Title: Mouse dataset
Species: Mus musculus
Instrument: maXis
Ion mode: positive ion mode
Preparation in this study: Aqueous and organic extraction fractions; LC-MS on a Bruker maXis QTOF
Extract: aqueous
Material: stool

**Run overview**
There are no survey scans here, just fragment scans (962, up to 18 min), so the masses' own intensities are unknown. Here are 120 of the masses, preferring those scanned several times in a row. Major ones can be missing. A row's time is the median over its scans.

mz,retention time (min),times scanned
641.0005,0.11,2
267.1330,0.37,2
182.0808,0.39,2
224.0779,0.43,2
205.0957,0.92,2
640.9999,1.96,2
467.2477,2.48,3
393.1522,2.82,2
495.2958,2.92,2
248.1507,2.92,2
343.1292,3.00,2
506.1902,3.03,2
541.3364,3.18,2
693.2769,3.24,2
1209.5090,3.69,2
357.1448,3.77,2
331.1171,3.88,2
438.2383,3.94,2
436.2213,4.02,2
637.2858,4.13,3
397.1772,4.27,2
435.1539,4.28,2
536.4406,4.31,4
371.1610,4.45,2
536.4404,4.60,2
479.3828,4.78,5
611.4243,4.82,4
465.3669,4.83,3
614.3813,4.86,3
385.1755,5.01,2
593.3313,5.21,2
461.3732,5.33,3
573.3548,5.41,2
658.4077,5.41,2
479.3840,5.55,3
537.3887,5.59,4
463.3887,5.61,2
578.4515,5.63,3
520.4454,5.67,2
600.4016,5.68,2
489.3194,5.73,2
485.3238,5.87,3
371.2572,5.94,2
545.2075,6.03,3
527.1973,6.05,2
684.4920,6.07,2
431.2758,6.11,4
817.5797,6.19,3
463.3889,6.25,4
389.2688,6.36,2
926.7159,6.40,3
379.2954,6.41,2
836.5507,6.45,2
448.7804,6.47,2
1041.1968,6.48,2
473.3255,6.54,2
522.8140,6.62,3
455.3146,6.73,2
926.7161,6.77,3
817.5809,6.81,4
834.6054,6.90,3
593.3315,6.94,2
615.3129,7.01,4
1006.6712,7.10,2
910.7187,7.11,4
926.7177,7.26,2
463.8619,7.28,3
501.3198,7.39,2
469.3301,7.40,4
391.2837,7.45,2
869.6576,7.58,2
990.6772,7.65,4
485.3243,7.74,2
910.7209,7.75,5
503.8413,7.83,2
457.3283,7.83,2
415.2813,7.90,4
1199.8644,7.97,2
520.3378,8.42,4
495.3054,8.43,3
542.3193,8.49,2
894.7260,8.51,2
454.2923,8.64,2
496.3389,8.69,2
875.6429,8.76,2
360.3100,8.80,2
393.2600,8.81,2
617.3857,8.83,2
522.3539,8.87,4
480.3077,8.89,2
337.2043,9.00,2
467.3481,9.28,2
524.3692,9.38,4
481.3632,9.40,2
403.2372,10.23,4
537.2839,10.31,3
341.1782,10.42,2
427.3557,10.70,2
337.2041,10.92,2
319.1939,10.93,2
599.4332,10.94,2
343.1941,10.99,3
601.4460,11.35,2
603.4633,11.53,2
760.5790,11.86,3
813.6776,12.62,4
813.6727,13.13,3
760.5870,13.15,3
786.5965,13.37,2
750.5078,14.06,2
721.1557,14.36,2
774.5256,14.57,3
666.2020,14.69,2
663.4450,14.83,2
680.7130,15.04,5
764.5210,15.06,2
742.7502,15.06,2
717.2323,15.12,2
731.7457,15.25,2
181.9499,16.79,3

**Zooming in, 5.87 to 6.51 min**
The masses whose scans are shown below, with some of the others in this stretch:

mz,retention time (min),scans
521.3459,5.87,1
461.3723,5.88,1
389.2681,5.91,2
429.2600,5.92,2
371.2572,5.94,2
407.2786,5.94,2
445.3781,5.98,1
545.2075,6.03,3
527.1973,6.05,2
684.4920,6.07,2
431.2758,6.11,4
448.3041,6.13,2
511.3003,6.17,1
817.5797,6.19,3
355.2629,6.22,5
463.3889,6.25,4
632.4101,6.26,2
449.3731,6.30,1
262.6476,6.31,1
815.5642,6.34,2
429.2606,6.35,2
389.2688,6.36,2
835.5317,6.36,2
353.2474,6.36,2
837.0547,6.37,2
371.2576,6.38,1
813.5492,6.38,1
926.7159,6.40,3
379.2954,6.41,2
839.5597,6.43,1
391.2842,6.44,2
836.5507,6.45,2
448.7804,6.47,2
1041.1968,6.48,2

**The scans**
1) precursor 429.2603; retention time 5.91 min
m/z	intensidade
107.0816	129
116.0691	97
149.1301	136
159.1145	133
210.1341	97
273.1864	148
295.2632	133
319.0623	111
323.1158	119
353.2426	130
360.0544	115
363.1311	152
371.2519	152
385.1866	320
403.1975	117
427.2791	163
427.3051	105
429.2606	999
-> Composition C24H38NaO5+; not identified further. This ion alone may not settle the call.

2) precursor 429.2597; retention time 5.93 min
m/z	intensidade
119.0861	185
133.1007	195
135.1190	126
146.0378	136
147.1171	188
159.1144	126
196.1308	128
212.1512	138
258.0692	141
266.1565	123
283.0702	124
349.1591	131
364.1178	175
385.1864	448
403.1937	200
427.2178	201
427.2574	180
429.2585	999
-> Composition C24H38NaO5+; not identified further. This ion alone may not settle the call. Some main peaks are unassigned, so the spectrum may be mixed.

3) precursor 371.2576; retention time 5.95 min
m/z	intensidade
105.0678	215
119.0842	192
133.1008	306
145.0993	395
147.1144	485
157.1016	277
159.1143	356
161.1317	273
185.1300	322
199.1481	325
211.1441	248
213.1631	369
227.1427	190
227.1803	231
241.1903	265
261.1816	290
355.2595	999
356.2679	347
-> Composition C24H35O3+; not identified further. Possibly formed in the source. Some main peaks are unassigned, so the spectrum may be mixed.

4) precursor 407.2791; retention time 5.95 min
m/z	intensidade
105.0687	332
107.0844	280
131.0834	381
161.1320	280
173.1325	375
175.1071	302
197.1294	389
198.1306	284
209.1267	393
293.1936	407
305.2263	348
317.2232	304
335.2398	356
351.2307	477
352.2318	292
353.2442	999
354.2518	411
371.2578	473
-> Composition C24H39O5+; not identified further.

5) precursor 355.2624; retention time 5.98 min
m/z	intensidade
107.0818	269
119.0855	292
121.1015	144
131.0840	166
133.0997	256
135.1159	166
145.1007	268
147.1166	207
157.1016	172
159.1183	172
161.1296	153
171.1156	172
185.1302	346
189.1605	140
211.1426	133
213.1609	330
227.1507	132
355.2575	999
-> Low-mass fragments fit 157.1016 C12H13+, 147.1166 C11H15+, 145.1007 C11H13+, 135.1159 C10H15+, 121.1015 C9H13+, 119.0855 C9H11+. No formula scored well. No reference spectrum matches.

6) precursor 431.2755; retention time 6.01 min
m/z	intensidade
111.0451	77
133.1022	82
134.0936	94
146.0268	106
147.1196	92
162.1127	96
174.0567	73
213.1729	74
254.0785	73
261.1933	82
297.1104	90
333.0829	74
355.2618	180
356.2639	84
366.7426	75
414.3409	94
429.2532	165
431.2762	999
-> Composition C24H40NaO5+; not identified further. A better scan would help confirm this.

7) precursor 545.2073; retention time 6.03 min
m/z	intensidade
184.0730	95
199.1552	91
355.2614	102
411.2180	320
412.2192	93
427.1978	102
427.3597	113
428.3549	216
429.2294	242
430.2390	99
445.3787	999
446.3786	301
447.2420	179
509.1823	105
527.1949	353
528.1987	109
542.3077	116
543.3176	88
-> Mass differences fit H2O to 527.1949, 2 H2O to 509.1823. No formula scored well. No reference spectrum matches.

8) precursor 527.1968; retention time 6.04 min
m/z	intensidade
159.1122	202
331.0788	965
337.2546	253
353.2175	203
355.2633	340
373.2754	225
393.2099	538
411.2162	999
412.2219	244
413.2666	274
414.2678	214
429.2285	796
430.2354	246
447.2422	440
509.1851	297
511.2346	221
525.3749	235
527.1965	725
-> Mass differences fit H2O to 509.1851, SO3 to 447.2422. No formula scored well. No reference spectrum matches.

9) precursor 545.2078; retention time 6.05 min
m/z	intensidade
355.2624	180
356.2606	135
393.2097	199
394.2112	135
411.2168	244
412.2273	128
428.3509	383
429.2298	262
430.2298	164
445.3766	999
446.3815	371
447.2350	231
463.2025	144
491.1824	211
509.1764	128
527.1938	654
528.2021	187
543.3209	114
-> Mass differences fit H2O to 527.1938. No formula scored well. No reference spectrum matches.

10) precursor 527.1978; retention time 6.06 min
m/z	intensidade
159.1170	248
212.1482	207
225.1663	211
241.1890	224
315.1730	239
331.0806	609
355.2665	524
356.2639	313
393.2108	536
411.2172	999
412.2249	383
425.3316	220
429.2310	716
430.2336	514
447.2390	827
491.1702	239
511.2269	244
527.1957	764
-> Mass differences fit SO3 to 447.2390. Low-mass fragments fit 159.1170 C12H15+. No formula scored well. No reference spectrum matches.

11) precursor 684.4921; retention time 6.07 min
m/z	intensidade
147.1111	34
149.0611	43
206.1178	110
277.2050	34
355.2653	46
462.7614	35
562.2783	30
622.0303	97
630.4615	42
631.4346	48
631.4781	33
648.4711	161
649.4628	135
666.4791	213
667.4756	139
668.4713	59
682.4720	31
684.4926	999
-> Ion formula probably C40H66N3O6+.

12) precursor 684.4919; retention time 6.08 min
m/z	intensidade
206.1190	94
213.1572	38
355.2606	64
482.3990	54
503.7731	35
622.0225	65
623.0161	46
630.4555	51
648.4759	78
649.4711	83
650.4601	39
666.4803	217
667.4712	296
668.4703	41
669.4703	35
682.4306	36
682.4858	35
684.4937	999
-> Mass differences fit H2O to 666.4803, 3 H2O to 630.4555. No formula scored well. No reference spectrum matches.

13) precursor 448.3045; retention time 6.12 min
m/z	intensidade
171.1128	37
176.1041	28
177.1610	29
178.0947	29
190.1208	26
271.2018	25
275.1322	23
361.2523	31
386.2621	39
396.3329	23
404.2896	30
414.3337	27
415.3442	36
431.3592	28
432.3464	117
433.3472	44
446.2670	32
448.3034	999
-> Ion formula probably C26H42NO5+. A better scan would help confirm this.

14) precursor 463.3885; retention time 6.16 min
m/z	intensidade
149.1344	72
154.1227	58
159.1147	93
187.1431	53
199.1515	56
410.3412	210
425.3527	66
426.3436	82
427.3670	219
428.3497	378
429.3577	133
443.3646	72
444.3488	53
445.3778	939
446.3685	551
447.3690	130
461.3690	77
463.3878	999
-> Composition C28H51N2O3+; not identified further. A better scan would help confirm this.
Fragment ions:
463.3878 = C28H51N2O3+ precursor
445.3778 = C28H49N2O2+ (H2O lost)
429.3577 = C28H47NO2+•
428.3497 = C28H46NO2+ (H2O + NH3 lost)
427.3670 = C28H47N2O+ (2 H2O lost)
410.3412 = C28H44NO+ (2 H2O + NH3 lost)
187.1431 = C9H19N2O2+
154.1227 = C9H16NO+

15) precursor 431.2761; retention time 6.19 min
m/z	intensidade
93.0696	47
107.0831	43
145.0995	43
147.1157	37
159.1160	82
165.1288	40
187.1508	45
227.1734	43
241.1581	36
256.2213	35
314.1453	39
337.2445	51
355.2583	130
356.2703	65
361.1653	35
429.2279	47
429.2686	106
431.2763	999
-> Composition C24H40NaO5+; not identified further.

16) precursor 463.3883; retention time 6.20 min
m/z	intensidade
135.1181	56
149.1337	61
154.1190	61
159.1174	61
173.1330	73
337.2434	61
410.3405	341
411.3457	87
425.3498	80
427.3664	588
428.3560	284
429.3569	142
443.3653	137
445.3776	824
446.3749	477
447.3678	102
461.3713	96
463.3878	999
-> Composition C28H51N2O3+; not identified further.
Fragment ions:
463.3878 = C28H51N2O3+ precursor
447.3678 = C28H49NO3+•
445.3776 = C28H49N2O2+ (H2O lost)
429.3569 = C28H47NO2+•
427.3664 = C28H47N2O+ (2 H2O lost)
410.3405 = C28H44NO+ (2 H2O + NH3 lost)
173.1330 = C13H17+
159.1174 = C12H15+

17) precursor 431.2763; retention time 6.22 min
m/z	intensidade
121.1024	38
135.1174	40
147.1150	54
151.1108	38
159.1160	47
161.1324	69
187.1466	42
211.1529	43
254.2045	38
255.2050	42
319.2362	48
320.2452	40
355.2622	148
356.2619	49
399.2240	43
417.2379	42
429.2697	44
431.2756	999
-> Ion formula probably C24H40NaO5+.

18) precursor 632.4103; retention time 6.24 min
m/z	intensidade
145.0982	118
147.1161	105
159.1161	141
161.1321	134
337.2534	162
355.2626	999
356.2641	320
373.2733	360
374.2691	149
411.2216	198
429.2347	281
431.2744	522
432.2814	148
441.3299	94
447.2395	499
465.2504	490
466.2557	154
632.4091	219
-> Low-mass fragments fit 161.1321 C12H17+, 159.1161 C12H15+, 147.1161 C11H15+. No formula scored well. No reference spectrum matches.

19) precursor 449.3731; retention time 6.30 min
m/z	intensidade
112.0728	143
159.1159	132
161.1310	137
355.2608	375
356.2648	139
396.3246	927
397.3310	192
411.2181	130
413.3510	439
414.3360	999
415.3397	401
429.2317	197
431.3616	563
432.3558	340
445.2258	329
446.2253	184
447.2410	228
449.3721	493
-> Ion C27H49N2O3+, likely [M+H]+ of C27H48N2O3; structure open.
Chance of each structure for C27H48N2O3 [M+H]+:
0.05 CC(CCC(=O)NCCCN)C1CCC2C3CCC4CC(O)CCC4(C)C3CC(O)C12C (in silico)
0.05 CC(CCC(=O)NCCCN)C1CCC2C3CC(O)C4CC(O)CCC4(C)C3CCC12C (in silico)
0.90 something else
Fragment ions:
449.3721 = C27H49N2O3+ precursor
431.3616 = C27H47N2O2+ (H2O lost)
414.3360 = C27H44NO2+ (H2O + NH3 lost)
413.3510 = C27H45N2O+ (2 H2O lost)
397.3310 = C27H43NO+•
396.3246 = C27H42NO+ (2 H2O + NH3 lost)
161.1310 = C12H17+
159.1159 = C12H15+

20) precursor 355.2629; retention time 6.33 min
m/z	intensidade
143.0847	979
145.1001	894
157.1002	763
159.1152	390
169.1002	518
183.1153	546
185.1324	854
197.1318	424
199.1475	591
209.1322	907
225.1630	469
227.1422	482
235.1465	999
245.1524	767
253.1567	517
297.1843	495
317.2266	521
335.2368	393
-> Composition C24H35O2+; not identified further.
Chance of each structure for C24H38O4 [M+H-2H2O]+:
0.09 Apocholic acid, CC(CCC(=O)O)C1CCC2=C3CCC4CC(O)CCC4(C)C3CC(O)C21C
0.06 3a,7k-chenodeoxy-cholic-acid, CC(CCC(=O)O)C1CCC2C3C(=O)CC4CC(O)CCC4(C)C3CCC12C
0.85 something else
Fragment ions:
297.1843 = C20H25O2+ (C4H10 lost)
253.1567 = C18H21O+
245.1524 = C16H21O2+
227.1422 = C16H19O+
225.1630 = C17H21+
209.1322 = C16H17+
199.1475 = C15H19+
197.1318 = C15H17+
185.1324 = C14H17+
183.1153 = C14H15+
169.1002 = C13H13+
159.1152 = C12H15+
157.1002 = C12H13+
145.1001 = C11H13+
143.0847 = C11H11+

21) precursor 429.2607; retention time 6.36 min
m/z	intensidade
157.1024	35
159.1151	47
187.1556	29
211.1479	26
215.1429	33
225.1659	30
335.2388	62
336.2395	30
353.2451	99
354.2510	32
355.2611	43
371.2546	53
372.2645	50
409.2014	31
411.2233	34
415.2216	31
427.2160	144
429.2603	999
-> Composition C24H38NaO5+; not identified further.
Fragment ions:
429.2603 = C24H38NaO5+ precursor
215.1429 = C15H19O+
211.1479 = C16H19+
159.1151 = C12H15+

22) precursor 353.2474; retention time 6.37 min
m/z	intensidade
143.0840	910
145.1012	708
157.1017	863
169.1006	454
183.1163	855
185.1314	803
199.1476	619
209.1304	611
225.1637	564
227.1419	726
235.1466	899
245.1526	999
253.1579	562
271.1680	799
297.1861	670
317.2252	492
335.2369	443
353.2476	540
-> Composition C24H33O2+; not identified further. Likely class: Steroids and steroid derivatives.
Fragment ions:
353.2476 = C24H33O2+ precursor
335.2369 = C24H31O+ (H2O lost)
317.2252 = C24H29+ (2 H2O lost)
271.1680 = C18H23O2+ (C6H10 lost)
253.1579 = C18H21O+
245.1526 = C16H21O2+
235.1466 = C18H19+
227.1419 = C16H19O+
225.1637 = C17H21+
209.1304 = C16H17+
199.1476 = C15H19+
185.1314 = C14H17+
183.1163 = C14H15+
169.1006 = C13H13+
157.1017 = C12H13+
145.1012 = C11H13+
143.0840 = C11H11+

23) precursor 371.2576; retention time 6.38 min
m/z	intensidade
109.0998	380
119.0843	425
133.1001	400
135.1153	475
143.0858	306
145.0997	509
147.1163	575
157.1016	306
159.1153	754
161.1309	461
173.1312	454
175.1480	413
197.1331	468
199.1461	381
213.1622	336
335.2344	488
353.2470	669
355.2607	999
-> Composition C24H35O3+; not identified further. Likely class: Steroids and steroid derivatives. Possibly formed in the source.
Fragment ions:
353.2470 = C24H33O2+ (H2O lost)
335.2344 = C24H31O+ (2 H2O lost)
213.1622 = C16H21+
199.1461 = C15H19+
197.1331 = C15H17+
175.1480 = C13H19+
173.1312 = C13H17+
161.1309 = C12H17+
159.1153 = C12H15+
157.1016 = C12H13+
147.1163 = C11H15+
145.0997 = C11H13+
143.0858 = C11H11+
135.1153 = C10H15+
133.1001 = C10H13+
119.0843 = C9H11+
109.0998 = C8H13+

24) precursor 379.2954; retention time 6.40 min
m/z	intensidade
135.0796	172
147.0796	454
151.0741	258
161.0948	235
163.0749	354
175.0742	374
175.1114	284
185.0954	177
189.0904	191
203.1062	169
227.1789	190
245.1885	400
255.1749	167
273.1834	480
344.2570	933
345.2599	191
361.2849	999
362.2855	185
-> Ion C22H39N2O3+, likely [M+H]+ of C22H38N2O3; structure open.
Fragment ions:
361.2849 = C22H37N2O2+ (H2O lost)
344.2570 = C22H34NO2+ (H2O + NH3 lost)
245.1885 = C17H25O+
203.1062 = C13H15O2+
189.0904 = C12H13O2+
185.0954 = C13H13O+
175.1114 = C12H15O+
175.0742 = C11H11O2+
163.0749 = C10H11O2+
161.0948 = C11H13O+
151.0741 = C9H11O2+
147.0796 = C10H11O+
135.0796 = C9H11O+

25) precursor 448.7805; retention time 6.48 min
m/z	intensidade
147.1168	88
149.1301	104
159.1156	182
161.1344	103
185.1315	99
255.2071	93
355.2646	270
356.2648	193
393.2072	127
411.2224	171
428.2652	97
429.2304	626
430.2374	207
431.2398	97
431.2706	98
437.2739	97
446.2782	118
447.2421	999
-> Low-mass fragments fit 147.1168 C11H15+. No formula scored well. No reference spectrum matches.

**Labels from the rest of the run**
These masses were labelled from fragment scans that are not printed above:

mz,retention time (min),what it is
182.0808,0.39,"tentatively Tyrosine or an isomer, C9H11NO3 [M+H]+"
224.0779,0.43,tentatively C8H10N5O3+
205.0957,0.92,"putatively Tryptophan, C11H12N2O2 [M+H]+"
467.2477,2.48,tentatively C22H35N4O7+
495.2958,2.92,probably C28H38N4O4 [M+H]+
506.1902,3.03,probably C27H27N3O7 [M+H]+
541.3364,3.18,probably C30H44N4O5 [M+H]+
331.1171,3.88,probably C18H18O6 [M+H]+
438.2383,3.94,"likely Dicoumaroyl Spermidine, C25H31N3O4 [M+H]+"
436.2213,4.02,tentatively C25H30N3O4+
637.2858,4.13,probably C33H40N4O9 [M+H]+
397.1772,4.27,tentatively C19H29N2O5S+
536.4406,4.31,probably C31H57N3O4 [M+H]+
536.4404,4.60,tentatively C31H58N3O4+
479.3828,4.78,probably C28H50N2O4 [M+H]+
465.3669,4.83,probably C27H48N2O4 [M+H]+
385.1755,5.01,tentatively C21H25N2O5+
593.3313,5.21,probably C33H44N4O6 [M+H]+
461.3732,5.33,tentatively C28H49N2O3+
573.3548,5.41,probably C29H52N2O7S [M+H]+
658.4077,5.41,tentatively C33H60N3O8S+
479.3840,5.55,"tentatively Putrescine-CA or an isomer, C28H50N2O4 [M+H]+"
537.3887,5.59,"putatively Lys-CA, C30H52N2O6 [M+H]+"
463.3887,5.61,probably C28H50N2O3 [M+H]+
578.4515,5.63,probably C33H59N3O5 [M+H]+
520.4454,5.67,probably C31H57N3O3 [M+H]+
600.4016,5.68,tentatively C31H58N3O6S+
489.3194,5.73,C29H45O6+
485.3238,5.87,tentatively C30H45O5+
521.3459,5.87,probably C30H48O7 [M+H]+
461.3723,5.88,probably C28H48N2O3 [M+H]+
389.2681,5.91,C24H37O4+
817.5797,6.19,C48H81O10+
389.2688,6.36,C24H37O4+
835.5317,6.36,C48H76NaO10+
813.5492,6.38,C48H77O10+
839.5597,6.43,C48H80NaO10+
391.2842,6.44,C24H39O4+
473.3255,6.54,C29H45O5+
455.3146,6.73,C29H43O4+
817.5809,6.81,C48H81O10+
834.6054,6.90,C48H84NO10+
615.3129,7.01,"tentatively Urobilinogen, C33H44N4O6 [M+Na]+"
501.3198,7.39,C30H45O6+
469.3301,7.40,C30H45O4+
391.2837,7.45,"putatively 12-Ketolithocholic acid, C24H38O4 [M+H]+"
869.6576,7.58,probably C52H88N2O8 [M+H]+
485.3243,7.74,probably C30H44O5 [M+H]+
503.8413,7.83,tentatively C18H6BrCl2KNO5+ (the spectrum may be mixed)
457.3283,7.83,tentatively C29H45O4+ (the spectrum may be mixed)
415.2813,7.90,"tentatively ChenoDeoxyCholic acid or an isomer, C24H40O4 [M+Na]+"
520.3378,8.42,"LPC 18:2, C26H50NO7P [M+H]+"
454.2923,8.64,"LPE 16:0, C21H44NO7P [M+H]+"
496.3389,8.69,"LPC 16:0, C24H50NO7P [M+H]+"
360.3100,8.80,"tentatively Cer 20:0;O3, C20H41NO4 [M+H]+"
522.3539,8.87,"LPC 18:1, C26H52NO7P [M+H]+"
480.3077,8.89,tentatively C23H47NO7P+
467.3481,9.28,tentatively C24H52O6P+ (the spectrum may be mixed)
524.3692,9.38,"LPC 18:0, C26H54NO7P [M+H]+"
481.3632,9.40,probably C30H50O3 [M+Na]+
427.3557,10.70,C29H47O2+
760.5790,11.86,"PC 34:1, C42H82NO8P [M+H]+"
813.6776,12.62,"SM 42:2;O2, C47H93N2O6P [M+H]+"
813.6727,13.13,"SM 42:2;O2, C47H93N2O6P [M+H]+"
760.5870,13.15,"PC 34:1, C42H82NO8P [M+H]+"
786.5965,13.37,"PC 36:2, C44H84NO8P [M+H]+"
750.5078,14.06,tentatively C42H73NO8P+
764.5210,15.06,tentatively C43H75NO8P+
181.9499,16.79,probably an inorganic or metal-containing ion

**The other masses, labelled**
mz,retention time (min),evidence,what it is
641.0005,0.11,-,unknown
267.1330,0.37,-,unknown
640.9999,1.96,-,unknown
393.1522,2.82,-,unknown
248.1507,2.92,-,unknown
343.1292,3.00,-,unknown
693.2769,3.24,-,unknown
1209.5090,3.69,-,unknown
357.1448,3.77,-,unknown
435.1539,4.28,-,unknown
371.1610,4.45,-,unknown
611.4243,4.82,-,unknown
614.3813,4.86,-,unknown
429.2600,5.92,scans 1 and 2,probably C24H38NaO5+
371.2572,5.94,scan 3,probably C24H35O3+ (the spectrum may be mixed)
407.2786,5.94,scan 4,probably C24H39O5+
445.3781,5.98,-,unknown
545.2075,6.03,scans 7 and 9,unknown
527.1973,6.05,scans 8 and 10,unknown
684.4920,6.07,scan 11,tentatively C40H66N3O6+
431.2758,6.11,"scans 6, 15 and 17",probably C24H40NaO5+
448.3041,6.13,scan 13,tentatively C26H42NO5+
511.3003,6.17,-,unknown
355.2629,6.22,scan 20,C24H35O2+
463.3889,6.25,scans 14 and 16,probably C28H51N2O3+
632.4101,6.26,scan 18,unknown
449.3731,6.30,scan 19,probably C27H48N2O3 [M+H]+
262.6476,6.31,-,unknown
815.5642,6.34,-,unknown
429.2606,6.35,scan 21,C24H38NaO5+
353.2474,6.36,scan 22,C24H33O2+
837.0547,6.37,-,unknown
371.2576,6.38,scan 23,C24H35O3+
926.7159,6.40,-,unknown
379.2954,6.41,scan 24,probably C22H38N2O3 [M+H]+
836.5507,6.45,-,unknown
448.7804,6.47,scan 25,unknown
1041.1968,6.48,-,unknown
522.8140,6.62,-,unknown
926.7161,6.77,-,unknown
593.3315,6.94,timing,probably [M+H]+ of the molecule that gives 615.3129 (tentatively Urobilinogen)
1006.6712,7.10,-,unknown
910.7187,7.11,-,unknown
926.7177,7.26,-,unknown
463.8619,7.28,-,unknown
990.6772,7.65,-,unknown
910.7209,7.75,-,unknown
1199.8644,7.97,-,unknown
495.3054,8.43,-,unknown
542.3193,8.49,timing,probably [M+Na]+ of the molecule that gives 520.3378 (LPC 18:2)
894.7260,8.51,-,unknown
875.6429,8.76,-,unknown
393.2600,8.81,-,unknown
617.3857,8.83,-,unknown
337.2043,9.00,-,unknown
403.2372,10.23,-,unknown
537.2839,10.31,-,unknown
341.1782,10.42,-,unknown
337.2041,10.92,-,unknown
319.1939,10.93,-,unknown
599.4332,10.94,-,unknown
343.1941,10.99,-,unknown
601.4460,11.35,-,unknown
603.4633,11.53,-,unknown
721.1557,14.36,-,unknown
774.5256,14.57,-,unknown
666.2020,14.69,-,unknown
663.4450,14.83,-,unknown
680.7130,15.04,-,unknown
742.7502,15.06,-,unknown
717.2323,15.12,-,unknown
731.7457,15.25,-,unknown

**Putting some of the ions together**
- At 7.01 min, 2 masses probably come from one molecule, tentatively Urobilinogen (C33H44N4O6): 615.3129 [M+Na]+ and 593.3315 [M+H]+.
- At 8.42 min, 2 masses probably come from one molecule, LPC 18:2 (C26H50NO7P): 520.3378 [M+H]+ and 542.3193 [M+Na]+.